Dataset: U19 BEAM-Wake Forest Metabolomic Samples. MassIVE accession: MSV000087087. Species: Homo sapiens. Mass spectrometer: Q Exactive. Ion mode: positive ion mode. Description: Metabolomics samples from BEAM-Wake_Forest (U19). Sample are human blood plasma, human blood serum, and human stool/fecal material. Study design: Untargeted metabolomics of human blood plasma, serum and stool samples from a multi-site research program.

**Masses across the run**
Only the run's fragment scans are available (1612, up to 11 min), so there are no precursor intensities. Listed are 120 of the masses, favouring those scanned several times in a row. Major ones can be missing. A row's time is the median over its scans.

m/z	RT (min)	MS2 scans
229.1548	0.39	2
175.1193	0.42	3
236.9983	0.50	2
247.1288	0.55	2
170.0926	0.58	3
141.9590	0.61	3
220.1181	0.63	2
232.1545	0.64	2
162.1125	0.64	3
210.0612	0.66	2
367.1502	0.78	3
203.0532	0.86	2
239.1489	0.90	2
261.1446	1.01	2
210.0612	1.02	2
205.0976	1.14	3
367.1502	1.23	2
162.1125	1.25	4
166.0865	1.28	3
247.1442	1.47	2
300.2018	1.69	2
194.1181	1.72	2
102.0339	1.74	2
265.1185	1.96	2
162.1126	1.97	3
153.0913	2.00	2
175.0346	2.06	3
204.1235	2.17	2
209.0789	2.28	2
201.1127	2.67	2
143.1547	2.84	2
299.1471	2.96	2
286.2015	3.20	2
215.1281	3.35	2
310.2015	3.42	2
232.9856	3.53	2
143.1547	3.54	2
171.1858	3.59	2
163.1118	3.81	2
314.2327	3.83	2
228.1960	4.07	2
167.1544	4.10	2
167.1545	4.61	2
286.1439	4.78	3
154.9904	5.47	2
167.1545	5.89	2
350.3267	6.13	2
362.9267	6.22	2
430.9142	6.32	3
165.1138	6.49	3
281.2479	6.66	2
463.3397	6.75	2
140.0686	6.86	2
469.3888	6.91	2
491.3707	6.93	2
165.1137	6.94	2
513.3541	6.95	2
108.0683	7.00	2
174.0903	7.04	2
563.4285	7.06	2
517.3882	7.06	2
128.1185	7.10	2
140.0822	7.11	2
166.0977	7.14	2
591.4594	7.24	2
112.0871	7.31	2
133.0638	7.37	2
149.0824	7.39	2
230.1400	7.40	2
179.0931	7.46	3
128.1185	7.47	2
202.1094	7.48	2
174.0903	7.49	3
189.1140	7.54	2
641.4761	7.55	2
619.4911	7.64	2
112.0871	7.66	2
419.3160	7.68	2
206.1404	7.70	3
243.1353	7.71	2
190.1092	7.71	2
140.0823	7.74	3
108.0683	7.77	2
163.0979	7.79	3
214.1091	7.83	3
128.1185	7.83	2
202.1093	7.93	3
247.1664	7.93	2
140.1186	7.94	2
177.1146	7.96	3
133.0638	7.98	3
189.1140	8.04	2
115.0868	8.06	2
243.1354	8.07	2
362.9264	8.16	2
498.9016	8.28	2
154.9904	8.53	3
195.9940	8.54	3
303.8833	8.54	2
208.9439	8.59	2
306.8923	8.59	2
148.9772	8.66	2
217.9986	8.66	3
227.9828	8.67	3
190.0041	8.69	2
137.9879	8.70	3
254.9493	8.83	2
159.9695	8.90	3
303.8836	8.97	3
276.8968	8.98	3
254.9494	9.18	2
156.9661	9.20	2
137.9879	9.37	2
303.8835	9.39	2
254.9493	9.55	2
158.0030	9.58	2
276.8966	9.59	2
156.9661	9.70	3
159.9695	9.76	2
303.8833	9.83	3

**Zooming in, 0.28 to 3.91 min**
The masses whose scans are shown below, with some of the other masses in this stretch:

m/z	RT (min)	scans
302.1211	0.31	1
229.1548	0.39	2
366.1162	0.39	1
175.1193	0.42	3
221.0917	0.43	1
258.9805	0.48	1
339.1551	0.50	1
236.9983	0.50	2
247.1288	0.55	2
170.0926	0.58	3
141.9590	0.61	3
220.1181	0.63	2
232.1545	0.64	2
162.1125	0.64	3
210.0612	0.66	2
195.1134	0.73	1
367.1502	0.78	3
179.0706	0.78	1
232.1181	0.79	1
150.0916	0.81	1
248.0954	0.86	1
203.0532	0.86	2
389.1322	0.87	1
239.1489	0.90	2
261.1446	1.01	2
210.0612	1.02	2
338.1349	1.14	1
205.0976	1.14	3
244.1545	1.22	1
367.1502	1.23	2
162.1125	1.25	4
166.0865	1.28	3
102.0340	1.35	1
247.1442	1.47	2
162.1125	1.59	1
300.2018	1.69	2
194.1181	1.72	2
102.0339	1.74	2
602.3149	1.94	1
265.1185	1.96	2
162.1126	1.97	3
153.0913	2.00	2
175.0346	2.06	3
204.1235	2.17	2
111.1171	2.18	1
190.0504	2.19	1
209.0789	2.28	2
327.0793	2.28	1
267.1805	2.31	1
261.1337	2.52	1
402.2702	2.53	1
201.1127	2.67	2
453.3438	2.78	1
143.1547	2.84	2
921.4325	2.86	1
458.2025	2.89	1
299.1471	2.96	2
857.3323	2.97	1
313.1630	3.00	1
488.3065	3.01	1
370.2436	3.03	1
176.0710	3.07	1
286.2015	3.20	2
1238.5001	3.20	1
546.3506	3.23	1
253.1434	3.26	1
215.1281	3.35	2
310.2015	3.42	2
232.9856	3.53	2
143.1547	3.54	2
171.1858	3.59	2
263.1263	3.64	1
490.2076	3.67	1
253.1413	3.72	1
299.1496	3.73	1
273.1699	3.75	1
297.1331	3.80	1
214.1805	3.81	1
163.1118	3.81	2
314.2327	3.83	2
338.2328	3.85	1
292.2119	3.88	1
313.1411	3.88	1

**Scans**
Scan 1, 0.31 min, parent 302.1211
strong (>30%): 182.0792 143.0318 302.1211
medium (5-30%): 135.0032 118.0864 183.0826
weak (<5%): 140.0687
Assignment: Ion C11H21NNaO7+, likely [M+Na]+ of C11H21NO7; structure open. Another ion of the same compound would help confirm this.
Fragment ions: 302.1211 C11H21NNaO7+ precursor | 182.0792 C7H13NNaO3+ (C4H8O4 lost) | 143.0318 C4H8NaO4+ (C7H13NO3 lost) | 140.0687 C5H11NNaO2+ (C6H10O5 lost) | 118.0864 C5H12NO2+ (C6H9NaO5 lost)

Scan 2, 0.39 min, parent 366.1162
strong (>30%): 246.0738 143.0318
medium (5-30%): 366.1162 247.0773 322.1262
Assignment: Ion C15H21NNaO8+, likely [M+Na]+ of C15H21NO8; structure open. Likely class: Carboxylic acids and derivatives.
Fragment ions: 366.1162 C15H21NNaO8+ precursor | 322.1262 C14H21NNaO6+ (CO2 lost) | 246.0738 C11H13NNaO4+ (C4H8O4 lost) | 143.0318 C4H8NaO4+
Candidates for C15H21NO8 [M+Na]+, with the chance of each: O=CC(NC(Cc1ccc(O)cc1)C(=O)O)C(O)C(O)C(O)CO (in silico) (0.09) | N-(1-deoxy-fructopyranos-1-yl)-tyrosine betaine, O=C(O)C(Cc1ccc(O)cc1)NCC1(O)OCC(O)C(O)C1O (0.07) | O=C(O)C(Cc1ccc(O)cc1)N=CC(O)C(O)C(O)C(O)CO (in silico) (0.03) | none of these (0.81)

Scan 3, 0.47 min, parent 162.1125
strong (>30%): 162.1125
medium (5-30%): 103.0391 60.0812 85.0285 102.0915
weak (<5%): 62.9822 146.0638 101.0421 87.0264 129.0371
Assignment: Level 2: Carnitine | C7H15NO3 | [M+H]+ | C[N+](C)(C)CC(O)CC(=O)[O-] Stereochemistry is not determined. Belongs to Organic nitrogen compounds / Organonitrogen compounds.
Fragment ions: 162.1125 C7H16NO3+ precursor | 103.0391 C4H7O3+ (C3H9N lost) | 102.0915 C5H12NO+ (C2H4O2 lost) | 85.0285 C4H5O2+ acylcarnitine marker | 60.0812 C3H10N+ protonated trimethylamine

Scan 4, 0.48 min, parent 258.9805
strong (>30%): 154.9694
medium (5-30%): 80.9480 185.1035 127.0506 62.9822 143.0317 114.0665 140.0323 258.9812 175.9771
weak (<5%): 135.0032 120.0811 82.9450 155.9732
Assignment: No annotation.

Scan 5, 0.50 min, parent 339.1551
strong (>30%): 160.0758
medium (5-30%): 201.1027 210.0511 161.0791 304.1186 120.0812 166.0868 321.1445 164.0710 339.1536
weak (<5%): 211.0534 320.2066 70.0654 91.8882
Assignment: Ion C16H23N2O6+, likely [M+H]+ of C16H22N2O6; structure open.
Fragment ions: 339.1536 C16H23N2O6+ precursor | 321.1445 C16H21N2O5+ (H2O lost) | 304.1186 C16H18NO5+ (H2O + NH3 lost) | 201.1027 C12H13N2O+ (C4H10O5 lost) | 166.0868 C9H12NO2+ (C7H11NO4 lost) | 164.0710 C9H10NO2+ (C7H13NO4 lost) | 160.0758 C10H10NO+ (C6H13NO5 lost) | 120.0812 C8H10N+ | 70.0654 C4H8N+
Candidates for C16H22N2O6 [M+H]+, with the chance of each: OCC1OC(NCCc2c[nH]c3ccc(O)cc23)C(O)C(O)C1O (in silico) (0.09) | O=CC(NCCc1c[nH]c2ccc(O)cc12)C(O)C(O)C(O)CO (in silico) (0.06) | Oc1ccc2[nH]cc(CCNCC3(O)OCC(O)C(O)C3O)c2c1 (0.06) | OCC1OC(O)C(NCCc2c[nH]c3ccc(O)cc23)C(O)C1O (in silico) (0.03) | none of these (0.76)

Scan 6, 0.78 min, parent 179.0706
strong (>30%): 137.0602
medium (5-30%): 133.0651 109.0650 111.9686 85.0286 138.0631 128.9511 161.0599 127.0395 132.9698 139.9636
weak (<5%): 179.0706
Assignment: Ion formula C10H11O3+; adduct and structure open.
Fragment ions: 179.0706 C10H11O3+ precursor | 161.0599 C10H9O2+ (H2O lost) | 137.0602 C8H9O2+ (C2H2O lost) | 133.0651 C9H9O+ (CH2O2 lost) | 127.0395 C6H7O3+ (C4H4 lost) | 109.0650 C7H9O+ (C3H2O2 lost) | 85.0286 C4H5O2+ (C6H6O lost)

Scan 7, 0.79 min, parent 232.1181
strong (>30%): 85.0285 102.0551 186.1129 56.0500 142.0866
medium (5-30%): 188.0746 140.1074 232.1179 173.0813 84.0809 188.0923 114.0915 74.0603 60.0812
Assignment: Ion C10H18NO5+, likely [M+H]+ of C10H17NO5; structure open. Likely class: Carboxylic acids and derivatives. A better scan would help confirm this.
Fragment ions: 232.1179 C10H18NO5+ precursor | 188.0923 C8H14NO4+ (C2H4O lost) | 186.1129 C9H16NO3+ (CH2O2 lost) | 173.0813 C8H13O4+ (C2H5NO lost) | 142.0866 C7H12NO2+ (C3H6O3 lost) | 140.1074 C8H14NO+ (C2H4O4 lost) | 114.0915 C6H12NO+ (C4H6O4 lost) | 102.0551 C4H8NO2+ (C6H10O3 lost) | 85.0285 C4H5O2+ (C6H13NO3 lost) | 84.0809 C5H10N+ (C5H8O5 lost) | 74.0603 C3H8NO+ (C7H10O4 lost) | 60.0812 C3H10N+ (C7H8O5 lost) | 56.0500 C3H6N+ (C7H12O5 lost)

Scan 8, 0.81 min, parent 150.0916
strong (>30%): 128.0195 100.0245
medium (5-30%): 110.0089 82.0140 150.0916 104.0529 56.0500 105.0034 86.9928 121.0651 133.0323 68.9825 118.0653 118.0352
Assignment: Best ion formula, uncertain: C9H12NO+. May be an in-source fragment. Some main peaks are unassigned, so the spectrum may be mixed.

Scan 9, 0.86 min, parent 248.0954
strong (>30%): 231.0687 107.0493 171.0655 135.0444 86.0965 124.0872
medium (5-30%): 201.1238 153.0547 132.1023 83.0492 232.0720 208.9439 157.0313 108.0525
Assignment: Ion formula C10H18NO4S+; adduct and structure open.
Fragment ions: 231.0687 C10H15O4S+ (NH3 lost) | 171.0655 C8H11O4+ (C2H7NS lost) | 157.0313 C7H9O2S+ (C3H9NO2 lost) | 153.0547 C8H9O3+ | 135.0444 C8H7O2+ | 107.0493 C7H7O+ | 83.0492 C5H7O+ (C5H11NO3S lost)

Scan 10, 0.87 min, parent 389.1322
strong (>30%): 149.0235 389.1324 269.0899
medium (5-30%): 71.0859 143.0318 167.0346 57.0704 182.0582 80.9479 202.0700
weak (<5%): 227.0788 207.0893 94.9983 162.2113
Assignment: Ion C17H22N2NaO7+, likely [M+Na]+ of C17H22N2O7; structure open.
Fragment ions: 389.1324 C17H22N2NaO7+ precursor | 269.0899 C13H14N2NaO3+ (C4H8O4 lost) | 227.0788 C11H12N2NaO2+ (C6H10O5 lost) | 207.0893 C12H12N2Na+ (C5H10O7 lost) | 182.0582 C10H9NNaO+ | 167.0346 C8H7O4+ | 149.0235 C8H5O3+ | 143.0318 C4H8NaO4+ | 71.0859 C5H11+ | 57.0704 C4H9+
Candidates for C17H22N2O7 [M+Na]+, with the chance of each: O=CC(NC(Cc1c[nH]c2ccccc12)C(=O)O)C(O)C(O)C(O)CO (in silico) (0.17) | Tryptophan 2-C-mannoside, NC(Cc1c(C2OC(CO)C(O)C(O)C2O)[nH]c2ccccc12)C(=O)O (0.08) | O=C(O)C1Cc2c([nH]c3ccccc23)C(C(O)C(O)C(O)C(O)CO)N1 (0.04) | none of these (0.71)

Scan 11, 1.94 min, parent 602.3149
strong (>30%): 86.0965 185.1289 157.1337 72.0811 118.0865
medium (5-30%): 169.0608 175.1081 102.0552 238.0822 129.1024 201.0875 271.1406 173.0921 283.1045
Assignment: Ion C25H44N7O10+, likely [M+H]+ of C25H43N7O10; structure open.
Fragment ions: 283.1045 C11H15N4O5+ | 271.1406 C11H19N4O4+ | 238.0822 C10H12N3O4+ | 201.0875 C8H13N2O4+ | 185.1289 C9H17N2O2+ | 175.1081 C7H15N2O3+ | 173.0921 C7H13N2O3+ | 169.0608 C7H9N2O3+ | 157.1337 C8H17N2O+ | 129.1024 C6H13N2O+ | 118.0865 C5H12NO2+ | 102.0552 C4H8NO2+ | 86.0965 C5H12N+ | 72.0811 C4H10N+
Candidates for C25H43N7O10 [M+H]+, with the chance of each: CC(C)CC(N)C(=O)NC(C)C(=O)NC(CCC(=O)O)C(=O)NCC(=O)NCC(=O)NCC(=O)NC(C(=O)O)C(C)C (in silico) (0.11) | none of these (0.89)

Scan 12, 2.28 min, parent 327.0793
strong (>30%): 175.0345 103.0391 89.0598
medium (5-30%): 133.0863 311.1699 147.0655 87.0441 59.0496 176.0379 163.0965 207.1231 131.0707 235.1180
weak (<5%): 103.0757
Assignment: Low-mass fragments fit 163.0965 C7H15O4+, 147.0655 C6H11O4+, 133.0863 C6H13O3+, 131.0707 C6H11O3+, 103.0391 C4H7O3+, 89.0598 C4H9O2+, 87.0441 C4H7O2+, 59.0496 C3H7O+.

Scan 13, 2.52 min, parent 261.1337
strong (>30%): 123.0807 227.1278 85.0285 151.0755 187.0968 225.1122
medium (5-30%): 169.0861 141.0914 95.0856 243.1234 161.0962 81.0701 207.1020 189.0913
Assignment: Ion C12H21O6+, likely [M+H]+ of C12H20O6; structure open.
Fragment ions: 243.1234 C12H19O5+ (H2O lost) | 225.1122 C12H17O4+ (2 H2O lost) | 207.1020 C12H15O3+ (3 H2O lost) | 189.0913 C12H13O2+ | 187.0968 C9H15O4+ (C3H6O2 lost) | 169.0861 C9H13O3+ (C3H8O3 lost) | 161.0962 C11H13O+ | 151.0755 C9H11O2+ | 141.0914 C8H13O2+ (C4H8O4 lost) | 123.0807 C8H11O+ (C4H10O5 lost) | 95.0856 C7H11+ (C5H10O6 lost) | 85.0285 C4H5O2+ (C8H16O4 lost) | 81.0701 C6H9+ (C6H12O6 lost)

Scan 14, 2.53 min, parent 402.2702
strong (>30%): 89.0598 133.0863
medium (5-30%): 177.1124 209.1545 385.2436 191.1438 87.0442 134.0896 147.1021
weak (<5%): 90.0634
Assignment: Ion C17H40NO9+, likely [M+NH4]+ of C17H36O9; structure open. Likely class: Organooxygen compounds.
Fragment ions: 385.2436 C17H37O9+ (NH3 lost) | 209.1545 C13H21O2+ | 191.1438 C13H19O+ | 177.1124 C8H17O4+ | 147.1021 C7H15O3+ | 133.0863 C6H13O3+ | 89.0598 C4H9O2+ | 87.0442 C4H7O2+
Candidates for C17H36O9 [M+NH4]+, with the chance of each: COCCOCCOCCOCCOCCOCCOCCOCCO (0.23) | OCCOCCOCCOCCCOCCOCCOCCOCCO (in silico) (0.06) | OCCOCCOCCCOCCOCCOCCOCCOCCO (in silico) (0.03) | none of these (0.68)

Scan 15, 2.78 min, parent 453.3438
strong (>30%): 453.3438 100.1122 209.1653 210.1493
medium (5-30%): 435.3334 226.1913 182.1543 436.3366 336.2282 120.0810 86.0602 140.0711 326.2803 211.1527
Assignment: Ion formula C24H45N4O4+; adduct and structure open. Likely class: Lactams.
Fragment ions: 453.3438 C24H45N4O4+ precursor | 435.3334 C24H43N4O3+ (H2O lost) | 336.2282 C18H30N3O3+ (C6H15NO lost) | 326.2803 C18H36N3O2+ (C6H9NO2 lost) | 226.1913 C12H24N3O+ | 210.1493 C12H20NO2+ | 209.1653 C12H21N2O+ | 182.1543 C11H20NO+ | 140.0711 C7H10NO2+ | 120.0810 C8H10N+ | 100.1122 C6H14N+ | 86.0602 C4H8NO+

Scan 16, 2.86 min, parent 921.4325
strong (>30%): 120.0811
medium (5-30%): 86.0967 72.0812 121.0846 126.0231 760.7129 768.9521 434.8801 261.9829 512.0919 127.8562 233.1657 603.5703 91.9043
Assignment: Low-mass fragments fit 120.0811 C8H10N+, 86.0967 C5H12N+, 72.0812 C4H10N+.

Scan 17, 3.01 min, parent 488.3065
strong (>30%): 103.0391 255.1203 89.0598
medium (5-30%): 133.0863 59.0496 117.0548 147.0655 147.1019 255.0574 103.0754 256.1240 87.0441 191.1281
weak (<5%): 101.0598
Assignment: Ion C21H46NO11+, likely [M+NH4]+ of C21H42O11; structure open. Likely class: Carboxylic acids and derivatives.
Fragment ions: 191.1281 C9H19O4+ | 147.1019 C7H15O3+ | 147.0655 C6H11O4+ | 133.0863 C6H13O3+ | 117.0548 C5H9O3+ | 103.0754 C5H11O2+ | 103.0391 C4H7O3+ | 101.0598 C5H9O2+ | 89.0598 C4H9O2+ | 87.0441 C4H7O2+ | 59.0496 C3H7O+
Candidates for C21H42O11 [M+NH4]+, with the chance of each: CCOC(=O)COCCOCCOCCOCCOCCOCCOCCOCCOC (0.10) | CCOCCOCCOCCOCCOCCOCCOCCOCCOCC(=O)OC (0.05) | CC(C)(C)OC(=O)COCCOCCOCCOCCOCCOCCOCCOCO (in silico) (0.04) | none of these (0.81)

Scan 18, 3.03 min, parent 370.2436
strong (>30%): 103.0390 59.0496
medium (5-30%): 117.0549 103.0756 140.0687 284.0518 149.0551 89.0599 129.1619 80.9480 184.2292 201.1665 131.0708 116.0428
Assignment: Ion C16H36NO8+, likely [M+NH4]+ of C16H32O8; structure open. Likely class: Carboxylic acids and derivatives.
Fragment ions: 131.0708 C6H11O3+ | 117.0549 C5H9O3+ | 103.0756 C5H11O2+ | 103.0390 C4H7O3+ | 89.0599 C4H9O2+ | 59.0496 C3H7O+
Candidates for C16H32O8 [M+NH4]+, with the chance of each: CC(C)(C)OC(=O)COCCOCCOCCOCCOCCO (0.19) | none of these (0.81)

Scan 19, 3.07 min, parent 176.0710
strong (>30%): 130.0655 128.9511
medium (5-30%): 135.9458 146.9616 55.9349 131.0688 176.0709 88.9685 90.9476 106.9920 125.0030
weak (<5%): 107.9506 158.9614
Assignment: Indole-3-acetic acid, O=C(O)Cc1c[nH]c2ccccc12; C10H9NO2, [M+H]+. No standard was run.
Fragment ions: 176.0709 C10H10NO2+ precursor | 130.0655 C9H8N+ indolylmethyl (quinolinium)
Candidates for C10H9NO2 [M+H]+, with the chance of each: Indole-3-acetic acid, O=C(O)Cc1c[nH]c2ccccc12 (0.90) | none of these (0.10)

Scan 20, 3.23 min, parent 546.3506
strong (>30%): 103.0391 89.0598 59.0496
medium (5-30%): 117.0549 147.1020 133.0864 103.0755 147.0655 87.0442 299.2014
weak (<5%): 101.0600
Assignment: Ion C24H52NO12+, likely [M+NH4]+ of C24H48O12; structure open.
Fragment ions: 299.2014 C20H27O2+ | 147.1020 C7H15O3+ | 147.0655 C6H11O4+ | 133.0864 C6H13O3+ | 117.0549 C5H9O3+ | 103.0755 C5H11O2+ | 103.0391 C4H7O3+ | 101.0600 C5H9O2+ | 89.0598 C4H9O2+ | 87.0442 C4H7O2+ | 59.0496 C3H7O+
Candidates for C24H48O12 [M+NH4]+, with the chance of each: CC(C)(C)OC(=O)COCCOCCOCCOCCOCCOCCOCCOCCOCCO (0.16) | COCCOCCOCCOCCOCCOCCOCCOCCOCCOCC(=O)OC(C)C (in silico) (0.05) | none of these (0.79)

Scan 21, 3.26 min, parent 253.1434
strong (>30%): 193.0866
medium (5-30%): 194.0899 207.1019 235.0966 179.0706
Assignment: Ion C14H21O4+, likely [M+H]+ of C14H20O4; structure open.
Fragment ions: 207.1019 C12H15O3+ (C2H6O lost) | 193.0866 C11H13O3+ (C3H8O lost) | 179.0706 C10H11O3+ (C4H10O lost)

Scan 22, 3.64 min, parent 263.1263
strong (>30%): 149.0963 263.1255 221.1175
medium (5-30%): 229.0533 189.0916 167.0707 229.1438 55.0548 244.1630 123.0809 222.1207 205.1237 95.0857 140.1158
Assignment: Low-mass fragments fit 167.0707 C9H11O3+, 149.0963 C10H13O+, 123.0809 C8H11O+, 95.0857 C7H11+.

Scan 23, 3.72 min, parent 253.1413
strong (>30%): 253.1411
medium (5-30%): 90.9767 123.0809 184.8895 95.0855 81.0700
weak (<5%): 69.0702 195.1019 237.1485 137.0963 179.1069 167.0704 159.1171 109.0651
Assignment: Best ion formula, uncertain: C12H22NaO4+. Another ion of the same compound would help confirm this.
Fragment ions: 253.1411 C12H22NaO4+ precursor | 179.1069 C11H15O2+ | 159.1171 C12H15+ | 137.0963 C9H13O+ | 123.0809 C8H11O+ | 109.0651 C7H9O+ | 95.0855 C7H11+ (C5H11NaO4 lost) | 81.0700 C6H9+ (C6H13NaO4 lost) | 69.0702 C5H9+ (C7H13NaO4 lost)

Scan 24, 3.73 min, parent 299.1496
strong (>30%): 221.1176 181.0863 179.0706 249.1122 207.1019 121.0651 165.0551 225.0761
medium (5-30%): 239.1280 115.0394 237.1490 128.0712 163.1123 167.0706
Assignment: Ion C15H23O6+, likely [M+H]+ of C15H22O6; structure open.
Fragment ions: 249.1122 C14H17O4+ | 239.1280 C13H19O4+ (C2H4O2 lost) | 237.1490 C14H21O3+ (CH2O3 lost) | 225.0761 C11H13O5+ (C4H10O lost) | 221.1176 C13H17O3+ (C2H6O3 lost) | 207.1019 C12H15O3+ (C3H8O3 lost) | 181.0863 C10H13O3+ (C5H10O3 lost) | 179.0706 C10H11O3+ (C5H12O3 lost) | 167.0706 C9H11O3+ (C6H12O3 lost) | 165.0551 C9H9O3+ (C6H14O3 lost) | 163.1123 C11H15O+ (C4H8O5 lost) | 121.0651 C8H9O+ (C7H14O5 lost) | 115.0394 C5H7O3+ (C10H16O3 lost)

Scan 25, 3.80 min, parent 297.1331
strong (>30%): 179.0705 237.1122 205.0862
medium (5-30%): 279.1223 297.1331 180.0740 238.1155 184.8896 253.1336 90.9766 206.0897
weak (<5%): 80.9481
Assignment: Ion C15H21O6+, likely [M+H]+ of C15H20O6; structure open.
Fragment ions: 297.1331 C15H21O6+ precursor | 279.1223 C15H19O5+ (H2O lost) | 237.1122 C13H17O4+ (C2H4O2 lost) | 205.0862 C12H13O3+ (C3H8O3 lost) | 179.0705 C10H11O3+ (C5H10O3 lost)

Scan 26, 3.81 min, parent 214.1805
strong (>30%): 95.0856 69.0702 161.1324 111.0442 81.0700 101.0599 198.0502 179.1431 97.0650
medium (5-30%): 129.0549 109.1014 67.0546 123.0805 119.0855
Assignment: Ion formula C12H24NO2+; adduct and structure open.
Fragment ions: 179.1431 C12H19O+ (H2O + NH3 lost) | 161.1324 C12H17+ (2 H2O + NH3 lost) | 119.0855 C9H11+ | 111.0442 C6H7O2+ | 109.1014 C8H13+ (C4H11NO2 lost) | 101.0599 C5H9O2+ (C7H15N lost) | 97.0650 C6H9O+ (C6H15NO lost) | 95.0856 C7H11+ (C5H13NO2 lost) | 81.0700 C6H9+ (C6H15NO2 lost) | 69.0702 C5H9+ (C7H15NO2 lost) | 67.0546 C5H7+ (C7H17NO2 lost)

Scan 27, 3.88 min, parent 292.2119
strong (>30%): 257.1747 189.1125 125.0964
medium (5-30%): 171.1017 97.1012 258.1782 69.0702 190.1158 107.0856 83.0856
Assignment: Tentatively neopentyl glycol azelate, CC(C)(CO)COC(=O)CCCCCCCC(=O)O (C14H26O5, [M+NH4]+). Likely class: Hydroxy acids and derivatives.
Fragment ions: 257.1747 C14H25O4+ (H2O + NH3 lost) | 189.1125 C9H17O4+ (C5H13NO lost) | 125.0964 C8H13O+ | 107.0856 C8H11+ | 97.1012 C7H13+ (C7H17NO5 lost) | 83.0856 C6H11+ | 69.0702 C5H9+
Candidates for C14H26O5 [M+NH4]+, with the chance of each: neopentyl glycol azelate, CC(C)(CO)COC(=O)CCCCCCCC(=O)O (0.54) | 9-(5-hydroxypentoxy)-9-oxononanoic acid, O=C(O)CCCCCCCC(=O)OCCCCCO (0.04) | none of these (0.42)

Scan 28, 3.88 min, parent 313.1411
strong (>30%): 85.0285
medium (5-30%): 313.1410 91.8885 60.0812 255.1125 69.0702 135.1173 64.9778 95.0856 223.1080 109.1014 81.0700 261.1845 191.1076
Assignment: Comes out with scan 27, and the two masses fit one molecule, C14H26O5, as [M+NH4]+ there and [M+K]+ here. The ion is then C14H26KO5+.
Fragment ions: 313.1410 C14H26KO5+ precursor | 191.1076 C12H15O2+ | 135.1173 C10H15+ | 109.1014 C8H13+ | 95.0856 C7H11+ | 85.0285 C4H5O2+ | 81.0700 C6H9+ | 69.0702 C5H9+

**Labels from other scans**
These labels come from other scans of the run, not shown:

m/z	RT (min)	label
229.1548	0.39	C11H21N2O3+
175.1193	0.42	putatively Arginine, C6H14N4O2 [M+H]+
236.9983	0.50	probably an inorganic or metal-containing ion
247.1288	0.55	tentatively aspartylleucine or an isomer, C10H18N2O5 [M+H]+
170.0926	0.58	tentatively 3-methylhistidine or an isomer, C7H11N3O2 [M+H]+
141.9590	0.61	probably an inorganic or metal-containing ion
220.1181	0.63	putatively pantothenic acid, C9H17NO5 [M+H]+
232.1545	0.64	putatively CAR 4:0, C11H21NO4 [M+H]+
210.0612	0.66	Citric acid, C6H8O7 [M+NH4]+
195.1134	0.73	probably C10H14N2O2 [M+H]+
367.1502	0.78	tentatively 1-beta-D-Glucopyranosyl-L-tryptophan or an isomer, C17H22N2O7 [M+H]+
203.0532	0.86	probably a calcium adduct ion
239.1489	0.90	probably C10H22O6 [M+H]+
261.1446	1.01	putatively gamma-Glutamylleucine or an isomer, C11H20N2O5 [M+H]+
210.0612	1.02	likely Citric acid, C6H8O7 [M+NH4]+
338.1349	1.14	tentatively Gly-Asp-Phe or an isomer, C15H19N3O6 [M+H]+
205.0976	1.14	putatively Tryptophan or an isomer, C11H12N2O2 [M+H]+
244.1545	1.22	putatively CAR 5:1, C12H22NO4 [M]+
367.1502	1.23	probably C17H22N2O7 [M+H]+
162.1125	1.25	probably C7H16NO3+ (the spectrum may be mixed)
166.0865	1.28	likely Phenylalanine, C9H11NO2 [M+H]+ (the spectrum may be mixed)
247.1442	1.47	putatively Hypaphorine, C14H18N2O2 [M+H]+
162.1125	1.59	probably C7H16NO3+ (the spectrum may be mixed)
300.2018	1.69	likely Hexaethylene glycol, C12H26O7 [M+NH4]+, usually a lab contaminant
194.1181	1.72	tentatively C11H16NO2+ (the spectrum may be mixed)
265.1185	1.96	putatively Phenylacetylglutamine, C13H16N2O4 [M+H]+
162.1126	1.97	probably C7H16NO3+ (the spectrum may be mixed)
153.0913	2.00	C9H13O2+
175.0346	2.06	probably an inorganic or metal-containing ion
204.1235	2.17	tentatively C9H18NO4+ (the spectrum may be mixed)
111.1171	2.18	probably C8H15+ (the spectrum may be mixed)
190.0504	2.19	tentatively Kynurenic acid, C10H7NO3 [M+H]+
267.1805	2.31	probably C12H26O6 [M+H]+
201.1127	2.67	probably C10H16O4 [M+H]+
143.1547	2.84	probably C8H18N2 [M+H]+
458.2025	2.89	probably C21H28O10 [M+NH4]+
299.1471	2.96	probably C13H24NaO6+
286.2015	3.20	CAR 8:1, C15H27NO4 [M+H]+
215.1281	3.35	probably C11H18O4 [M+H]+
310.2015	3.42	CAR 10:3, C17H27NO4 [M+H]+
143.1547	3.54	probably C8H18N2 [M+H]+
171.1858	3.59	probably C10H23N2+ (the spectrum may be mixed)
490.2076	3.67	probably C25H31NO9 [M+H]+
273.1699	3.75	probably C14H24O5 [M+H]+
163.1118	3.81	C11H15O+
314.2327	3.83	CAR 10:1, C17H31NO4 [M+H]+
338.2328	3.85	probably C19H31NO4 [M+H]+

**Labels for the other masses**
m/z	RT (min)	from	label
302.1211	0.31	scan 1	probably C11H21NO7 [M+Na]+
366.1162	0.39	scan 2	probably C15H21NO8 [M+Na]+
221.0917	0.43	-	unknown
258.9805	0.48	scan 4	unknown
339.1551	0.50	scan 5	probably C16H22N2O6 [M+H]+
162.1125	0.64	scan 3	putatively Carnitine, C7H15NO3 [M+H]+
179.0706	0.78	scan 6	C10H11O3+
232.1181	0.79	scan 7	probably C10H17NO5 [M+H]+
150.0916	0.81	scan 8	tentatively C9H12NO+ (the spectrum may be mixed)
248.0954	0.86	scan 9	C10H18NO4S+
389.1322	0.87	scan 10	probably C17H22N2O7 [M+Na]+
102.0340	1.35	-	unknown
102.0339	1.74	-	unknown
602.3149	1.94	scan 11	probably C25H43N7O10 [M+H]+
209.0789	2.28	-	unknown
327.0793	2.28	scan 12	unknown
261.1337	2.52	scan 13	probably C12H20O6 [M+H]+
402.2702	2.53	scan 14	probably C17H36O9 [M+NH4]+
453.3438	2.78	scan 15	C24H45N4O4+
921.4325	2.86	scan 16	unknown
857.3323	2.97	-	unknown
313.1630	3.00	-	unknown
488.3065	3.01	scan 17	probably C21H42O11 [M+NH4]+
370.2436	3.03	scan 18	probably C16H32O8 [M+NH4]+
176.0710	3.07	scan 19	Indole-3-acetic acid, C10H9NO2 [M+H]+
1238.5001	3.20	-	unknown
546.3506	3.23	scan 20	probably C24H48O12 [M+NH4]+
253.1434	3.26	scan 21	probably C14H20O4 [M+H]+
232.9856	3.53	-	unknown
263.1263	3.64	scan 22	unknown
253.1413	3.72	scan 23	tentatively C12H22NaO4+
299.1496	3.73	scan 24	probably C15H22O6 [M+H]+
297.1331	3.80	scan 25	probably C15H20O6 [M+H]+
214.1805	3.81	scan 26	C12H24NO2+
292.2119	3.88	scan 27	tentatively neopentyl glycol azelate, C14H26O5 [M+NH4]+, usually a lab contaminant
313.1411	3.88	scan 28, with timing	probably [M+K]+ of the molecule that gives 292.2119 (tentatively neopentyl glycol azelate), usually a lab contaminant

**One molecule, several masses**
- At 3.88 min, 2 masses probably come from one molecule, tentatively neopentyl glycol azelate (C14H26O5), usually a lab contaminant: 292.2119 [M+NH4]+ and 313.1411 [M+K]+.